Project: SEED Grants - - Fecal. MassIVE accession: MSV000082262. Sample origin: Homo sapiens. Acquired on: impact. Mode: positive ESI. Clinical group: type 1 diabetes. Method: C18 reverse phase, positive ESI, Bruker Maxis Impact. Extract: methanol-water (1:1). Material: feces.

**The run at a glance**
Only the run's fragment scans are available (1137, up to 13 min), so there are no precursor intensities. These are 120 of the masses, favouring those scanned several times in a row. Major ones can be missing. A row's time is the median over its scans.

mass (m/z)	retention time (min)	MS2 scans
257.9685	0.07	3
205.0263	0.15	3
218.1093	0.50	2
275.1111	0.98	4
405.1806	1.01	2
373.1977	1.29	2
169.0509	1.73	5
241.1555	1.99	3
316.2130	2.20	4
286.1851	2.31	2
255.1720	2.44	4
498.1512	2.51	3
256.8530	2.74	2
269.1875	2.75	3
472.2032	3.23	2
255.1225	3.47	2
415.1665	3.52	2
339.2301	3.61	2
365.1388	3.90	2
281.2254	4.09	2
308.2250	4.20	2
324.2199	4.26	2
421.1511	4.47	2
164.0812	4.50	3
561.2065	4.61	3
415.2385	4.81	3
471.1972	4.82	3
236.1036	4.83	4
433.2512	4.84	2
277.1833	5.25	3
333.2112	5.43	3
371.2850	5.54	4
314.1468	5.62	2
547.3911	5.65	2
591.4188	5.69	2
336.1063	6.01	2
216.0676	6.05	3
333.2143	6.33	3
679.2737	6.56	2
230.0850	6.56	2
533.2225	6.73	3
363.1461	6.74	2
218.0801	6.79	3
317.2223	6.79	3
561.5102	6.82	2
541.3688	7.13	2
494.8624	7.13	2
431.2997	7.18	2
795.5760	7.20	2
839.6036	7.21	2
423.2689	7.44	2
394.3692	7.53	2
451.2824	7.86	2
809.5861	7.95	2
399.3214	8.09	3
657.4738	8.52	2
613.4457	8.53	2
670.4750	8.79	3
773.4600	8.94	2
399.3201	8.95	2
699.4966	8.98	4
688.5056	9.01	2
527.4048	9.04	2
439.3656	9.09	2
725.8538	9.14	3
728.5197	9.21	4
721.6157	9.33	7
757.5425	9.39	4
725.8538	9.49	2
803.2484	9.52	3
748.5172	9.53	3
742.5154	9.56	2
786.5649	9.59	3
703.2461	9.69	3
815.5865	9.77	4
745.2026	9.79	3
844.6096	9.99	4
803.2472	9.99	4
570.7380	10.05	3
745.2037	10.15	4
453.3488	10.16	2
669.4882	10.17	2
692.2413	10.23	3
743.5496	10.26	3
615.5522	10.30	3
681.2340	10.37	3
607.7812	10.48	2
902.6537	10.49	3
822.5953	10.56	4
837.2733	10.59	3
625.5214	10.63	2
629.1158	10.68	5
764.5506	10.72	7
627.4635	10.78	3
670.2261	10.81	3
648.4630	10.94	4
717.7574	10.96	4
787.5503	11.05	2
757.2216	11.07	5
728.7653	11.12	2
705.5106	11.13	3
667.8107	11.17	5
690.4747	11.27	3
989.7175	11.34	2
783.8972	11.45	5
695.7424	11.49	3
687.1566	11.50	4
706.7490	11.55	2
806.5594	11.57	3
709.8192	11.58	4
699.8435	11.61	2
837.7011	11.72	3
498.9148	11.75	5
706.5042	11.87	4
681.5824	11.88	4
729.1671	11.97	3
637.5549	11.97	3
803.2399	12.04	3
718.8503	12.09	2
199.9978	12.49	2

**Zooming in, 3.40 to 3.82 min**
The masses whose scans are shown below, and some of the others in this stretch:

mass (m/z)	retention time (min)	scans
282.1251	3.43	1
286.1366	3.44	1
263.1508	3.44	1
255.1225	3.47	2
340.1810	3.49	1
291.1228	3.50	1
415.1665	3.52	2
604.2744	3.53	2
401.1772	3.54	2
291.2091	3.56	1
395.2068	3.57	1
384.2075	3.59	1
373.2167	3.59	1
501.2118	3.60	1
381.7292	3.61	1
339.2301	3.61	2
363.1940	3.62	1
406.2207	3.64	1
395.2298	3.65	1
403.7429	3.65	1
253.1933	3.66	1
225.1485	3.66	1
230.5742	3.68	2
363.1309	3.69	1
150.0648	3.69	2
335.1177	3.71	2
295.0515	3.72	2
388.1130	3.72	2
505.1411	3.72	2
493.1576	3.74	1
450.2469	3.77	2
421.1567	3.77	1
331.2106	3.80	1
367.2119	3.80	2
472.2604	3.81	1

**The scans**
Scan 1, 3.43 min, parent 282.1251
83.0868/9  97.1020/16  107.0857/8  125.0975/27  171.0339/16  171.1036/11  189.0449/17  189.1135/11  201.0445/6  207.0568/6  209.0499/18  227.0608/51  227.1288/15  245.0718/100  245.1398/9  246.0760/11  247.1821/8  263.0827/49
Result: Fragments with one fitting formula: 97.1020 C7H13+, 83.0868 C6H11+. Candidate ion formulas, none certain: C16H16N3O2+ 0.14. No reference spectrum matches.

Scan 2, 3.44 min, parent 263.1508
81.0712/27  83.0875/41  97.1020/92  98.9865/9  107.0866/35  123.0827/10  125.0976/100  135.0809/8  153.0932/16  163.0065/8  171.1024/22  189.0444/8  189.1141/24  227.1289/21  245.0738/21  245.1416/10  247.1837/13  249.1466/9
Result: Tentatively the lipid MG 9:1;O2 (C12H22O6, [M+H]+). This scan alone may not settle the call.
Peak assignments:
81.0712 C6H9+
83.0875 C6H11+
97.1020 C7H13+
107.0866 C8H11+
125.0976 C8H13O+
135.0809 C9H11O+
153.0932 C9H13O2+
171.1024 C9H15O3+
189.1141 C9H17O4+
227.1289 C12H19O4+
245.1416 C12H21O5+

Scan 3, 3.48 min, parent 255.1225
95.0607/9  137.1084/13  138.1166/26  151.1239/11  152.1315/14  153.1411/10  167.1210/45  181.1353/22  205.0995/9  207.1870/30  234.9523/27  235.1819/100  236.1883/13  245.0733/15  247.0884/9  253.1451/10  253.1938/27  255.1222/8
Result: Fragments with one fitting formula: 151.1239 C9H15N2+, 137.1084 C8H13N2+. No formula scored well. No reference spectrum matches.

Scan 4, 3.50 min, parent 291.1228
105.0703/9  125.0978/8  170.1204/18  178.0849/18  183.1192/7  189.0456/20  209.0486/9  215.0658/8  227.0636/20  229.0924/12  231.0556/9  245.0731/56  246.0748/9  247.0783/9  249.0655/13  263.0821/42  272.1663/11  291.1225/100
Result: Tentative composition C14H20NaO5+. Another ion of the same compound would help confirm this. Much of the strong signal is not assigned to this ion.

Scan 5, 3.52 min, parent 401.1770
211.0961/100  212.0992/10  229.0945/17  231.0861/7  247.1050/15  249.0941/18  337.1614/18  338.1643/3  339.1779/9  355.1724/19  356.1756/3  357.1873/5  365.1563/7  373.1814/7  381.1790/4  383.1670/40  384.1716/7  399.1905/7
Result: Mass differences fit H2O to 383.1670, CH2O2 to 355.1724, CH2O2 + H2O to 337.1614. Candidate ion formulas, none certain: C18H29N2O6S+ 0.11. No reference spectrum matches.

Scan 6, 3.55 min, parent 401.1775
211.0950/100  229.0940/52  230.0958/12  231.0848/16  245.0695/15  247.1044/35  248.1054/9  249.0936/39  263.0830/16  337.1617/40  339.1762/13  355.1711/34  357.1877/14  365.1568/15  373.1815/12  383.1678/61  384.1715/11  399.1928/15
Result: Mass differences fit H2O to 383.1678, 2 H2O to 365.1568, CH2O2 to 355.1711, CH2O2 + H2O to 337.1617. No formula scored well. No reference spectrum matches.

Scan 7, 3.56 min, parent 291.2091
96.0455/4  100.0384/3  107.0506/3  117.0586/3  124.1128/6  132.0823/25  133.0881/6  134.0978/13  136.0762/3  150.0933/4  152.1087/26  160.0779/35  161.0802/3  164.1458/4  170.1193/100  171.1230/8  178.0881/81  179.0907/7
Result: Tentative composition C17H27N2O2+. This scan alone may not settle the call.
Peak assignments:
96.0455 C5H6NO+
124.1128 C8H14N+
132.0823 C9H10N+
134.0978 C9H12N+
150.0933 C9H12NO+
152.1087 C9H14NO+
160.0779 C10H10NO+
170.1193 C9H16NO2+
178.0881 C10H12NO2+

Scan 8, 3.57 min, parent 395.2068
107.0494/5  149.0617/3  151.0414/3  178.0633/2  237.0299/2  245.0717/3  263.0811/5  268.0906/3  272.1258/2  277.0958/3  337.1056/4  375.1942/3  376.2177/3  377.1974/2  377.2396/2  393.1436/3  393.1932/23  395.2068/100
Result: The ion is C19H32NaO7+. Another ion of the same compound would help confirm this.

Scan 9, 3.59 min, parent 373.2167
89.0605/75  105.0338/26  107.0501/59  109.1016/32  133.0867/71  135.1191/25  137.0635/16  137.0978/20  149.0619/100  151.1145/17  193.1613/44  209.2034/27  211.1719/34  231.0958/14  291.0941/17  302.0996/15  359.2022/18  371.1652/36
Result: Fragments with one fitting formula: 89.0605 C4H9O2+. Commonly read as 89.0605 (polyethylene glycol unit), though other structures fit. No formula scored well. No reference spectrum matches.

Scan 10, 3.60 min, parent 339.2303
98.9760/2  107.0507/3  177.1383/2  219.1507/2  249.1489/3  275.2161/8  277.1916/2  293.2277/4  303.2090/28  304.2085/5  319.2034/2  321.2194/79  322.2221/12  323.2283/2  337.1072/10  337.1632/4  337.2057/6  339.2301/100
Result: C18H31N2O4+; most likely C18H30N2O4 as [M+H]+. No structure assigned.
Peak assignments:
107.0507 C7H7O+
303.2090 C18H27N2O2+
321.2194 C18H29N2O3+
339.2301 C18H31N2O4+ (precursor)

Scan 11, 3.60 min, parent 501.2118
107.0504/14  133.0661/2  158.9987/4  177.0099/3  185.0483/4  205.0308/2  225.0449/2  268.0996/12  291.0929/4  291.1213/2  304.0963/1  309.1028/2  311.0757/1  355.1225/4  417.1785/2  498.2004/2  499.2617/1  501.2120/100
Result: Probably not a sample metabolite as such: calcium adduct ion, CaC18H39NO12+.

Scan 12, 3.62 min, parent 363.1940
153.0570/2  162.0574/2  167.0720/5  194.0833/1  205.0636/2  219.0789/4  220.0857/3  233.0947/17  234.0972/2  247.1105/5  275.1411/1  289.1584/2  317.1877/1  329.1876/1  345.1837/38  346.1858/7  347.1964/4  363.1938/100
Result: Tentative composition C19H27N2O5+.
Peak assignments:
167.0720 C9H11O3+
205.0636 C10H9N2O3+
289.1584 C16H21N2O3+
345.1837 C19H25N2O4+
363.1938 C19H27N2O5+ (precursor)

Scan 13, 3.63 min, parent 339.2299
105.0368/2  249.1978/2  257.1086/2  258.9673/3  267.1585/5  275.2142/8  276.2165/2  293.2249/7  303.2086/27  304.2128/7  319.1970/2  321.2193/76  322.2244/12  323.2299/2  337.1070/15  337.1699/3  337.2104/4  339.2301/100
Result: C18H31N2O4+; most likely C18H30N2O4 as [M+H]+. No structure assigned.
Peak assignments:
267.1585 C15H23O4+
275.2142 C17H27N2O+
293.2249 C17H29N2O2+
303.2086 C18H27N2O2+
321.2193 C18H29N2O3+
339.2301 C18H31N2O4+ (precursor)

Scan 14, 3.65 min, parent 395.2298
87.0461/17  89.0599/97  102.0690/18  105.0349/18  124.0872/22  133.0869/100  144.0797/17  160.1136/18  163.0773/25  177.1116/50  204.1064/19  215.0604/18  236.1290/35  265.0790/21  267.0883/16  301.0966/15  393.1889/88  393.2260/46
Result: Fragments with one fitting formula: 89.0599 C4H9O2+, 87.0461 C4H7O2+. Commonly read as 89.0599 (polyethylene glycol unit), though other structures fit. No formula scored well. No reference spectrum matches.

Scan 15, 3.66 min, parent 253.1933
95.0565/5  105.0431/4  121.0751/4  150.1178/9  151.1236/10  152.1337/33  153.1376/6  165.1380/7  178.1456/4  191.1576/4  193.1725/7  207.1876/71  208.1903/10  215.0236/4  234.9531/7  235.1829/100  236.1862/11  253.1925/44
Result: Mass differences fit H2O to 235.1829, CH2O2 to 207.1876. No formula scored well. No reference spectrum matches.

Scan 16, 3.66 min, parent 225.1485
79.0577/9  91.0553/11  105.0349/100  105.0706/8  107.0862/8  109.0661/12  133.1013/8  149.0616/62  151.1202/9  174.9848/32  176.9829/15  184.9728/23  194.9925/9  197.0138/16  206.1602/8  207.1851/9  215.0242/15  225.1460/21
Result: The ion is C13H21O3+. This scan alone may not settle the call. Much of the strong signal is not assigned to this ion.

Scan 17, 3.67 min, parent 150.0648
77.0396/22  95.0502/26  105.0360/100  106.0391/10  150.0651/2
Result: Tentative composition C7H8N3O+. This scan alone may not settle the call. Much of the strong signal is not assigned to this ion.

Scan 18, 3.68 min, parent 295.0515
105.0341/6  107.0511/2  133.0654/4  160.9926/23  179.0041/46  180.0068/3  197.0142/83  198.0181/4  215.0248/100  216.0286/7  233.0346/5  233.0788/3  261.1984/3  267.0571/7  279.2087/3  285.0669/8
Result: Likely metal adduct ion.

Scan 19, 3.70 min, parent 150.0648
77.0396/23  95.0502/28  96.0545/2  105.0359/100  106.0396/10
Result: Tentative composition C7H8N3O+. This scan alone may not settle the call. Much of the strong signal is not assigned to this ion.

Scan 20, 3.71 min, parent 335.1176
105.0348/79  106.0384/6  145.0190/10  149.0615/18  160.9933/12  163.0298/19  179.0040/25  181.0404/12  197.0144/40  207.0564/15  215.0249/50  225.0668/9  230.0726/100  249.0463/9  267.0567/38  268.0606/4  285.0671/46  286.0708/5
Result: Mass differences fit C5H8 to 267.0567. Candidate ion formulas, none certain: C15H19N4O3S+ 0.48. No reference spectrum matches.

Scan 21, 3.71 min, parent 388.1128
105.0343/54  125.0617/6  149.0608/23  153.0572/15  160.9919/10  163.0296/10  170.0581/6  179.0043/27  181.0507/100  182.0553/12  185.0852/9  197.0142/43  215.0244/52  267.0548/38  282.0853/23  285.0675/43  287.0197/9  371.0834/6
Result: Fragments with one fitting formula: 125.0617 C7H9O2+. No formula scored well. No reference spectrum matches.

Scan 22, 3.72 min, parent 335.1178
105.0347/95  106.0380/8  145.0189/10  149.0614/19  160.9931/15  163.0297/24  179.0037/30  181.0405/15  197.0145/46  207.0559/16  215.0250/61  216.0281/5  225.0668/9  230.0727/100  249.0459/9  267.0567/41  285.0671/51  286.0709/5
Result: Mass differences fit C5H8 to 267.0567. Candidate ion formulas, none certain: C15H19N4O3S+ 0.43. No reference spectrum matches.

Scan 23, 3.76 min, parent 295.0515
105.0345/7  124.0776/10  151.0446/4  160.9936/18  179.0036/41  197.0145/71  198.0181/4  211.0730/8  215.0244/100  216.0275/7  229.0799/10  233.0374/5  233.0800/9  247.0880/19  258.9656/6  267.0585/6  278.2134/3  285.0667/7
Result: Likely metal adduct ion.

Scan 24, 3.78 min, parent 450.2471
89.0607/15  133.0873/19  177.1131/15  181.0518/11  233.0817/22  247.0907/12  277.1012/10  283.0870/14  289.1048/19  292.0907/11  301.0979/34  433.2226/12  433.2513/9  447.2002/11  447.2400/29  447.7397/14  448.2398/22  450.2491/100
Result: Mass differences fit NH3 to 433.2226. Fragments with one fitting formula: 89.0607 C4H9O2+. Commonly read as 89.0607 (polyethylene glycol unit), though other structures fit. No formula scored well. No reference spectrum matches.

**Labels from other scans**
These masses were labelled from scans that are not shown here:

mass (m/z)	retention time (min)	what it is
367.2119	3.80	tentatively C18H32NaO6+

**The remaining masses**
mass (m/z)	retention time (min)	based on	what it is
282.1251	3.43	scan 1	not assigned
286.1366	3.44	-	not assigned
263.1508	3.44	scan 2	tentatively MG 9:1;O2, C12H22O6 [M+H]+
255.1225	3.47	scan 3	not assigned
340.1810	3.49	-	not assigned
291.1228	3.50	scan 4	tentatively C14H20NaO5+ (the spectrum may be mixed)
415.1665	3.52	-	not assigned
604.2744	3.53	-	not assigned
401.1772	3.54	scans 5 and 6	not assigned
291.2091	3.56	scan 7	tentatively C17H27N2O2+
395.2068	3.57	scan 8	probably C19H32NaO7+
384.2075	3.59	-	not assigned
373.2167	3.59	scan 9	not assigned
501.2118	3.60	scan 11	probably a calcium adduct ion
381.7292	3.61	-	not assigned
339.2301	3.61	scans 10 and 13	probably C18H30N2O4 [M+H]+
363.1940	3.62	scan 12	tentatively C19H27N2O5+
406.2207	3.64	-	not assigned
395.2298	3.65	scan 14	not assigned
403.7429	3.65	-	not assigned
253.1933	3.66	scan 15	not assigned
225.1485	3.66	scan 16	probably C13H21O3+ (the spectrum may be mixed)
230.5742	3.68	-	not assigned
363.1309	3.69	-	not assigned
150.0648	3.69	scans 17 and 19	tentatively C7H8N3O+ (the spectrum may be mixed)
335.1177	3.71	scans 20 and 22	not assigned
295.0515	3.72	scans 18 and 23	probably a metal adduct ion
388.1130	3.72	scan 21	not assigned
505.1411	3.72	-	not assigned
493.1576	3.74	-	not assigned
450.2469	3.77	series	probably an ethoxylated polymer, in a series 44.026 Da apart in neutral mass
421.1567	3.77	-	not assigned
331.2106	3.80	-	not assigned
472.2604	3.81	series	probably an ethoxylated polymer, in a series 44.026 Da apart in neutral mass